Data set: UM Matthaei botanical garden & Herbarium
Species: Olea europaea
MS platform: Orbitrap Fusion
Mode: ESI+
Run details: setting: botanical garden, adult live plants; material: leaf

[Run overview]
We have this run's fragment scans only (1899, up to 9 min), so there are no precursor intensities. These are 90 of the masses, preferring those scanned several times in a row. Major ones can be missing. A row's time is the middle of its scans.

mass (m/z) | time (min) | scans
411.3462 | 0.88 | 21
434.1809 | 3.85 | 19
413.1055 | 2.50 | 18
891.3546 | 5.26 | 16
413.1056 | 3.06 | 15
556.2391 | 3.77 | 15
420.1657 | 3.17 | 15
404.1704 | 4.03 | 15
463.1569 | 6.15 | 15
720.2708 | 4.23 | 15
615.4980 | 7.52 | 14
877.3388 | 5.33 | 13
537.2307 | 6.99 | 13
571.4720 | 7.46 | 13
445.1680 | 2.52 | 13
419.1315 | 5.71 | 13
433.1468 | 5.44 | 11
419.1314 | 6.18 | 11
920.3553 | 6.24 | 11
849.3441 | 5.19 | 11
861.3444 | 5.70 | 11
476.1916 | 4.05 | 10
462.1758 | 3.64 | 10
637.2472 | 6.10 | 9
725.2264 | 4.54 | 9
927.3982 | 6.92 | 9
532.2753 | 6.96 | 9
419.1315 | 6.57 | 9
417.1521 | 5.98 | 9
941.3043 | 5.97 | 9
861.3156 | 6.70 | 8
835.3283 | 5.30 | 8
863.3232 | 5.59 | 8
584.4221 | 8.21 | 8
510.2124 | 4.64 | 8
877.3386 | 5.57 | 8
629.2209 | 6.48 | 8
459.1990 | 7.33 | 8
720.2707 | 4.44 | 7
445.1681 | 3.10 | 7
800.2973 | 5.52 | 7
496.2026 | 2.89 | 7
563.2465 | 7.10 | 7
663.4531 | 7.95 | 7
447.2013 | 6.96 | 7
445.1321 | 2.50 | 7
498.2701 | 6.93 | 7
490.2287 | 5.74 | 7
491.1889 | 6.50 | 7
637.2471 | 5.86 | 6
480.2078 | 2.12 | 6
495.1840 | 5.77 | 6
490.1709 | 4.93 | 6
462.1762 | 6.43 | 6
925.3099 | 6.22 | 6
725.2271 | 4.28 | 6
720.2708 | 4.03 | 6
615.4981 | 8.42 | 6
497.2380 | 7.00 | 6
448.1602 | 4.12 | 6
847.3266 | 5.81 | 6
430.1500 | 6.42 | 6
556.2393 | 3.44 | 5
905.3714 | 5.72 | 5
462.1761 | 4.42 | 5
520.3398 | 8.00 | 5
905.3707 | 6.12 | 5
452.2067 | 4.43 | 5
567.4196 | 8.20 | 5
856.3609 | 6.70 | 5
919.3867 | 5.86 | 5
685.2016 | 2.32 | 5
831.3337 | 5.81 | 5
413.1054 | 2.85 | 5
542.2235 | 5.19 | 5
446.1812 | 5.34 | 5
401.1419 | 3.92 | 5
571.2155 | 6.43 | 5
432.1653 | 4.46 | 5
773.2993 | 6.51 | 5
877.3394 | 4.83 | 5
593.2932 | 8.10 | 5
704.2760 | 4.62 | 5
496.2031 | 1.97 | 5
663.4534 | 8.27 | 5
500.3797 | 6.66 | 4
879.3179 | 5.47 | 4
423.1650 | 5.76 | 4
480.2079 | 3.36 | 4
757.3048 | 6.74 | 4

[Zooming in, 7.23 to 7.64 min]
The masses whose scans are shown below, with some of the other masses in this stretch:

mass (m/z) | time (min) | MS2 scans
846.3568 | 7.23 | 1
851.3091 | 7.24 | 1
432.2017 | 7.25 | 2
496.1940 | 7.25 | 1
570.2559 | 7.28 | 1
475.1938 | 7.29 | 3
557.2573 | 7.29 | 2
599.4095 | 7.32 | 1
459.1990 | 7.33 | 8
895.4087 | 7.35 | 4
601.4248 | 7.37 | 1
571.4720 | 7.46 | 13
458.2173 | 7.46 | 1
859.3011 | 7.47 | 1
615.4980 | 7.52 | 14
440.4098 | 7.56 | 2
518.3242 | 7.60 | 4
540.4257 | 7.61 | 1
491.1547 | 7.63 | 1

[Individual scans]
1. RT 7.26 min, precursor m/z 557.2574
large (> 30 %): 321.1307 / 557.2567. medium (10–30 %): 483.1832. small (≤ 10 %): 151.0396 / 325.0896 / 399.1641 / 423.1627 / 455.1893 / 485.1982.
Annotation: Assigned product ions: 483.1832 C21H32NaO11+, 321.1307 C15H22NaO6+. Best ion formula, uncertain: C25H42NaO12+.

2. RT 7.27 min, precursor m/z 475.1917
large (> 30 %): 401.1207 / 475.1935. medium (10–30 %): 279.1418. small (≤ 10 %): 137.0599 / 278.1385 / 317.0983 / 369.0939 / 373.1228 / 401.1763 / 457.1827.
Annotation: Assigned product ions: 457.1827 C23H30NaO8+, 401.1207 C19H22NaO8+. Best ion formula, uncertain: C23H32NaO9+.

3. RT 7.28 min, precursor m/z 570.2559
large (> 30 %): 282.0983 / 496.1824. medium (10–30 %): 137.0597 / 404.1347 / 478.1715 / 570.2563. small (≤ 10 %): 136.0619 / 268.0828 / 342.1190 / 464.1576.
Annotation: Low-mass fragments fit 136.0619 C5H6N5+. Formula candidates: C28H36N5O8+ 0.12.

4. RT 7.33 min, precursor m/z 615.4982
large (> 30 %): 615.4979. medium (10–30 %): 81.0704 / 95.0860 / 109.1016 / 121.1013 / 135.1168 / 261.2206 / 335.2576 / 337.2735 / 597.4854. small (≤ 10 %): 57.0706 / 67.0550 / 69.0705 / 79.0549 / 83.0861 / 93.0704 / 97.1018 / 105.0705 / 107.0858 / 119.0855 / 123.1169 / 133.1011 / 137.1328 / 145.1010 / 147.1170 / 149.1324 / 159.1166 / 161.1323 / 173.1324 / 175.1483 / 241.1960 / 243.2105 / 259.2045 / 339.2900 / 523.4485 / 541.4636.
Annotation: Assigned product ions: 337.2735 C21H37O3+, 261.2206 C18H29O+, 95.0860 C7H11+. C39H67O5+; most likely C39H66O5 as [M+H]+. No structure assigned. Class: Glycerolipids.

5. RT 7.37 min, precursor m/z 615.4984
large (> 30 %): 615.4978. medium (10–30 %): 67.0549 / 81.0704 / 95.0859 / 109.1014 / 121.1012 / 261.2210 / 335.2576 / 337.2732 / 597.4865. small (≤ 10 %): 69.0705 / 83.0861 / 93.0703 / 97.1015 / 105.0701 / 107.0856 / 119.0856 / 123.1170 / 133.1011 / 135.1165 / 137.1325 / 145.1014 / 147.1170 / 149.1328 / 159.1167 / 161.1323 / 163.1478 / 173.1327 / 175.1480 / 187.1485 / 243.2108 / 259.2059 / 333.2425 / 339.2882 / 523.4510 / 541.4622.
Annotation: Ion formula C39H67O5+; adduct and structure open. Class: Glycerolipids.

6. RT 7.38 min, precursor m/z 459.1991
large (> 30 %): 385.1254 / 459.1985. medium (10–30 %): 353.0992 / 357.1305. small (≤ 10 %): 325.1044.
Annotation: Assigned ions: 385.1254 C19H22NaO7+, 357.1305 C18H22NaO6+, 325.1044 C17H18NaO5+. Best ion formula, uncertain: C23H32NaO8+.

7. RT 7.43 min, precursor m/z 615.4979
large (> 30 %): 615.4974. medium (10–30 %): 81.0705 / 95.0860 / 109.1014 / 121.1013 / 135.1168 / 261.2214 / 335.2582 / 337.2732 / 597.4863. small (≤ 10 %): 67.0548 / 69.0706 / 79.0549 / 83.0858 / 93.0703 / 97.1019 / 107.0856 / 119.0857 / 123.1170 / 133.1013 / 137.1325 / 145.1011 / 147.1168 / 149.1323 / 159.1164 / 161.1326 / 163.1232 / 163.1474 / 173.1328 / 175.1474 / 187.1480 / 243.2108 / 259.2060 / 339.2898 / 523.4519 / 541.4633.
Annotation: Fragments: 337.2732 C21H37O3+, 95.0860 C7H11+. Ion formula C39H67O5+; adduct and structure open. Class: Glycerolipids.

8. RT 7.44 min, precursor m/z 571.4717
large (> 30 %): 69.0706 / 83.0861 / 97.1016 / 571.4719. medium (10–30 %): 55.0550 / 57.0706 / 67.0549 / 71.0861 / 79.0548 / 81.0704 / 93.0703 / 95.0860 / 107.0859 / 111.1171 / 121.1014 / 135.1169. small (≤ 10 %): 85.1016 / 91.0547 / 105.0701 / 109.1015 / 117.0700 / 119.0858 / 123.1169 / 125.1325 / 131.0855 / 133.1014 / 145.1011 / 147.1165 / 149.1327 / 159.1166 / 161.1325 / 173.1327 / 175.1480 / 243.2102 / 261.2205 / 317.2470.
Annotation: Best ion formula, uncertain: C37H63O4+.

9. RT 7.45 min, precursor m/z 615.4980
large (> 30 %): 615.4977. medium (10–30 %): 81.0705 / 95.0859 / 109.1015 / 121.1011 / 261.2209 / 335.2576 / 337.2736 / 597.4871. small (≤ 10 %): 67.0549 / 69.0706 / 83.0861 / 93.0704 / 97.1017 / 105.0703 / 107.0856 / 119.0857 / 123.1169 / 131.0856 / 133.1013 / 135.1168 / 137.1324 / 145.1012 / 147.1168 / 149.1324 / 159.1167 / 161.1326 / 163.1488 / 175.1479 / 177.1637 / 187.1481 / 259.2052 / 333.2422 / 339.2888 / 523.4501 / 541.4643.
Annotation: C39H67O5+; most likely C39H66O5 as [M+H]+. No structure assigned. Class: Glycerolipids.

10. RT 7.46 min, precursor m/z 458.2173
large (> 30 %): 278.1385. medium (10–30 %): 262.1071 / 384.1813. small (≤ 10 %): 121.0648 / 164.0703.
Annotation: Best ion formula, uncertain: C25H32NO7+. A better scan would help confirm this.

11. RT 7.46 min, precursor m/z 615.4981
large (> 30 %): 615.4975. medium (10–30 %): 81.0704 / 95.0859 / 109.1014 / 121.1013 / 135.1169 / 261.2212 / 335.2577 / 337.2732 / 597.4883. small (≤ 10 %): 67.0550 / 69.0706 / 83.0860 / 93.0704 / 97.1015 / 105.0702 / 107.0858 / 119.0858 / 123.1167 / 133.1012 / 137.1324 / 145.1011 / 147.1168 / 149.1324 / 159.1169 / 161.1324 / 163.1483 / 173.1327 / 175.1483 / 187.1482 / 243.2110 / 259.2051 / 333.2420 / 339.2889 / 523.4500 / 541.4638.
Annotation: C39H67O5+; most likely C39H66O5 as [M+H]+. No structure assigned. Class: Glycerolipids.

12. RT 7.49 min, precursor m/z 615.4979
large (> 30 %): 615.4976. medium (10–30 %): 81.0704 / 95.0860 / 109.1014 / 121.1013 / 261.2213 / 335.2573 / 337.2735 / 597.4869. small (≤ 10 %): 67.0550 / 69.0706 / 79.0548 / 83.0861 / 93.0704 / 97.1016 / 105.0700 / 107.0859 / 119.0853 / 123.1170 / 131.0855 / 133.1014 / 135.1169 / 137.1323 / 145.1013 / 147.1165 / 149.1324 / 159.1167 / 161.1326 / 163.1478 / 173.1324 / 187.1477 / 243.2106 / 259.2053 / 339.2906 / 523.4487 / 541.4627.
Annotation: C39H67O5+; most likely C39H66O5 as [M+H]+. No structure assigned. Class: Glycerolipids.

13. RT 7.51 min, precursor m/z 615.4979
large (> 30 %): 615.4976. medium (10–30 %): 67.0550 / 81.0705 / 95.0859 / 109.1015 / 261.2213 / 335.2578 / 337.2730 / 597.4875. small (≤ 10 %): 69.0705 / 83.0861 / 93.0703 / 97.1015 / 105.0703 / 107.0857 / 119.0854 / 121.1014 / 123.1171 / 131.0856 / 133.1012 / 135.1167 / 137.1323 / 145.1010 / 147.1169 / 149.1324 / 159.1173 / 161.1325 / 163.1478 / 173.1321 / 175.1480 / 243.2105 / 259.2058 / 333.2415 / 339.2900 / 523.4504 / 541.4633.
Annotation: C39H67O5+; most likely C39H66O5 as [M+H]+. No structure assigned. Class: Glycerolipids.

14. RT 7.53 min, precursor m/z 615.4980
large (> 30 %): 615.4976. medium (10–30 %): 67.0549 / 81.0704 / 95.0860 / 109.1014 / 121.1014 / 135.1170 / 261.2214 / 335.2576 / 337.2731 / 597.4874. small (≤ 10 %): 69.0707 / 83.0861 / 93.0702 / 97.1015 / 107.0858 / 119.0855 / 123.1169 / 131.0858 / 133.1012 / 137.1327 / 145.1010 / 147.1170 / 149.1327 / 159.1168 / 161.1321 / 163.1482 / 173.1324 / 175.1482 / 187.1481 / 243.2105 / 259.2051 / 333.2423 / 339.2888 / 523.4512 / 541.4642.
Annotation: C39H67O5+; most likely C39H66O5 as [M+H]+. No structure assigned. Class: Glycerolipids.

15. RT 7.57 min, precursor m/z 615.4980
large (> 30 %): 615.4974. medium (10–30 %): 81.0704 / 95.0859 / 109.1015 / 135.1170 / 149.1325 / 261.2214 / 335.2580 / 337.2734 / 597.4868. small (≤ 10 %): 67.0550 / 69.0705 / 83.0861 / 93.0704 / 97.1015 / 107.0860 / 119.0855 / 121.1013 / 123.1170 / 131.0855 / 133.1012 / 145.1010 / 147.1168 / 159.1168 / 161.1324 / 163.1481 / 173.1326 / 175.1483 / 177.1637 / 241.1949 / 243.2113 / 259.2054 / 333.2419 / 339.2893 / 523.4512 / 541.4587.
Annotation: Ion formula C39H67O5+; adduct and structure open. Class: Glycerolipids.

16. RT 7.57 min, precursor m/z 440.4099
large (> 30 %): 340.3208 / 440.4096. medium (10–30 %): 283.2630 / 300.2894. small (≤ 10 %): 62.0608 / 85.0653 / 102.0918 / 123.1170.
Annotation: C27H54NO3+; most likely C27H53NO3 as [M+H]+. No structure assigned. Class: Fatty Acyls.
Candidates for C27H53NO3 [M+H]+, with the chance of each: CCCCCCCCCCCCCCCC(=O)OCCN1C(C)(C)CC(O)CC1(C)C (in silico) 20%; something else 80%

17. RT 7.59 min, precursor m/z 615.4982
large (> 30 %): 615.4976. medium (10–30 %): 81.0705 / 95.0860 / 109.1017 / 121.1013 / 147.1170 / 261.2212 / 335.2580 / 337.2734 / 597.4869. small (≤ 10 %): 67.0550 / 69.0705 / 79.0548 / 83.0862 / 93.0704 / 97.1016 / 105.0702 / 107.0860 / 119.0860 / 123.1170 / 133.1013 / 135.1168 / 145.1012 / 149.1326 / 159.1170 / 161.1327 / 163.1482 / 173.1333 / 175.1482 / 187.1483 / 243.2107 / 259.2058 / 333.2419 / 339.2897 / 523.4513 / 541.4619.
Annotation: C39H67O5+; most likely C39H66O5 as [M+H]+. No structure assigned. Class: Glycerolipids.

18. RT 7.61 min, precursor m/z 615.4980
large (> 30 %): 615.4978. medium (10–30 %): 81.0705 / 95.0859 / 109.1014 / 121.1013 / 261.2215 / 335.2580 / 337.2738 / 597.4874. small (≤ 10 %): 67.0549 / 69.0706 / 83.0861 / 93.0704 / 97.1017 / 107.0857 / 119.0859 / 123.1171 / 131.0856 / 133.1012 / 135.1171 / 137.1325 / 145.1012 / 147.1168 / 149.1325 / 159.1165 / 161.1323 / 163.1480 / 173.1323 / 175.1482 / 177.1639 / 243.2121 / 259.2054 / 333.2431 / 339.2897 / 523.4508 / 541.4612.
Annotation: Fragments: 337.2738 C21H37O3+, 261.2215 C18H29O+, 95.0859 C7H11+. Ion formula C39H67O5+; adduct and structure open. Class: Glycerolipids.

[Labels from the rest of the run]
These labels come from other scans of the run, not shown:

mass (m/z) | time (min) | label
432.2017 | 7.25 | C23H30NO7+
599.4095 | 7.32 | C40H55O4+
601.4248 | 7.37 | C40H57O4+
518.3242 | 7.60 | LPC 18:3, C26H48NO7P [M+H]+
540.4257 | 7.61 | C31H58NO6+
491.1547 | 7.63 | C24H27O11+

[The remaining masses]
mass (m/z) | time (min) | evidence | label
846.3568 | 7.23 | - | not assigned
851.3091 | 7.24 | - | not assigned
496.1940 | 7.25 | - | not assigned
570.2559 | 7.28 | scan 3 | not assigned
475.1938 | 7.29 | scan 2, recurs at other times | tentatively C23H32NaO9+ (perhaps background, or a peak's tail)
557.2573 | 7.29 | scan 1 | tentatively C25H42NaO12+
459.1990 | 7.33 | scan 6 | tentatively C23H32NaO8+
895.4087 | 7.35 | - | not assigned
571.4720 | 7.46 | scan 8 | tentatively C37H63O4+
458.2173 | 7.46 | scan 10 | tentatively C25H32NO7+
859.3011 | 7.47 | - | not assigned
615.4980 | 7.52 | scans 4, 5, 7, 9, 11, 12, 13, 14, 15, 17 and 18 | probably C39H66O5 [M+H]+
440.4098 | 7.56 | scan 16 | probably C27H53NO3 [M+H]+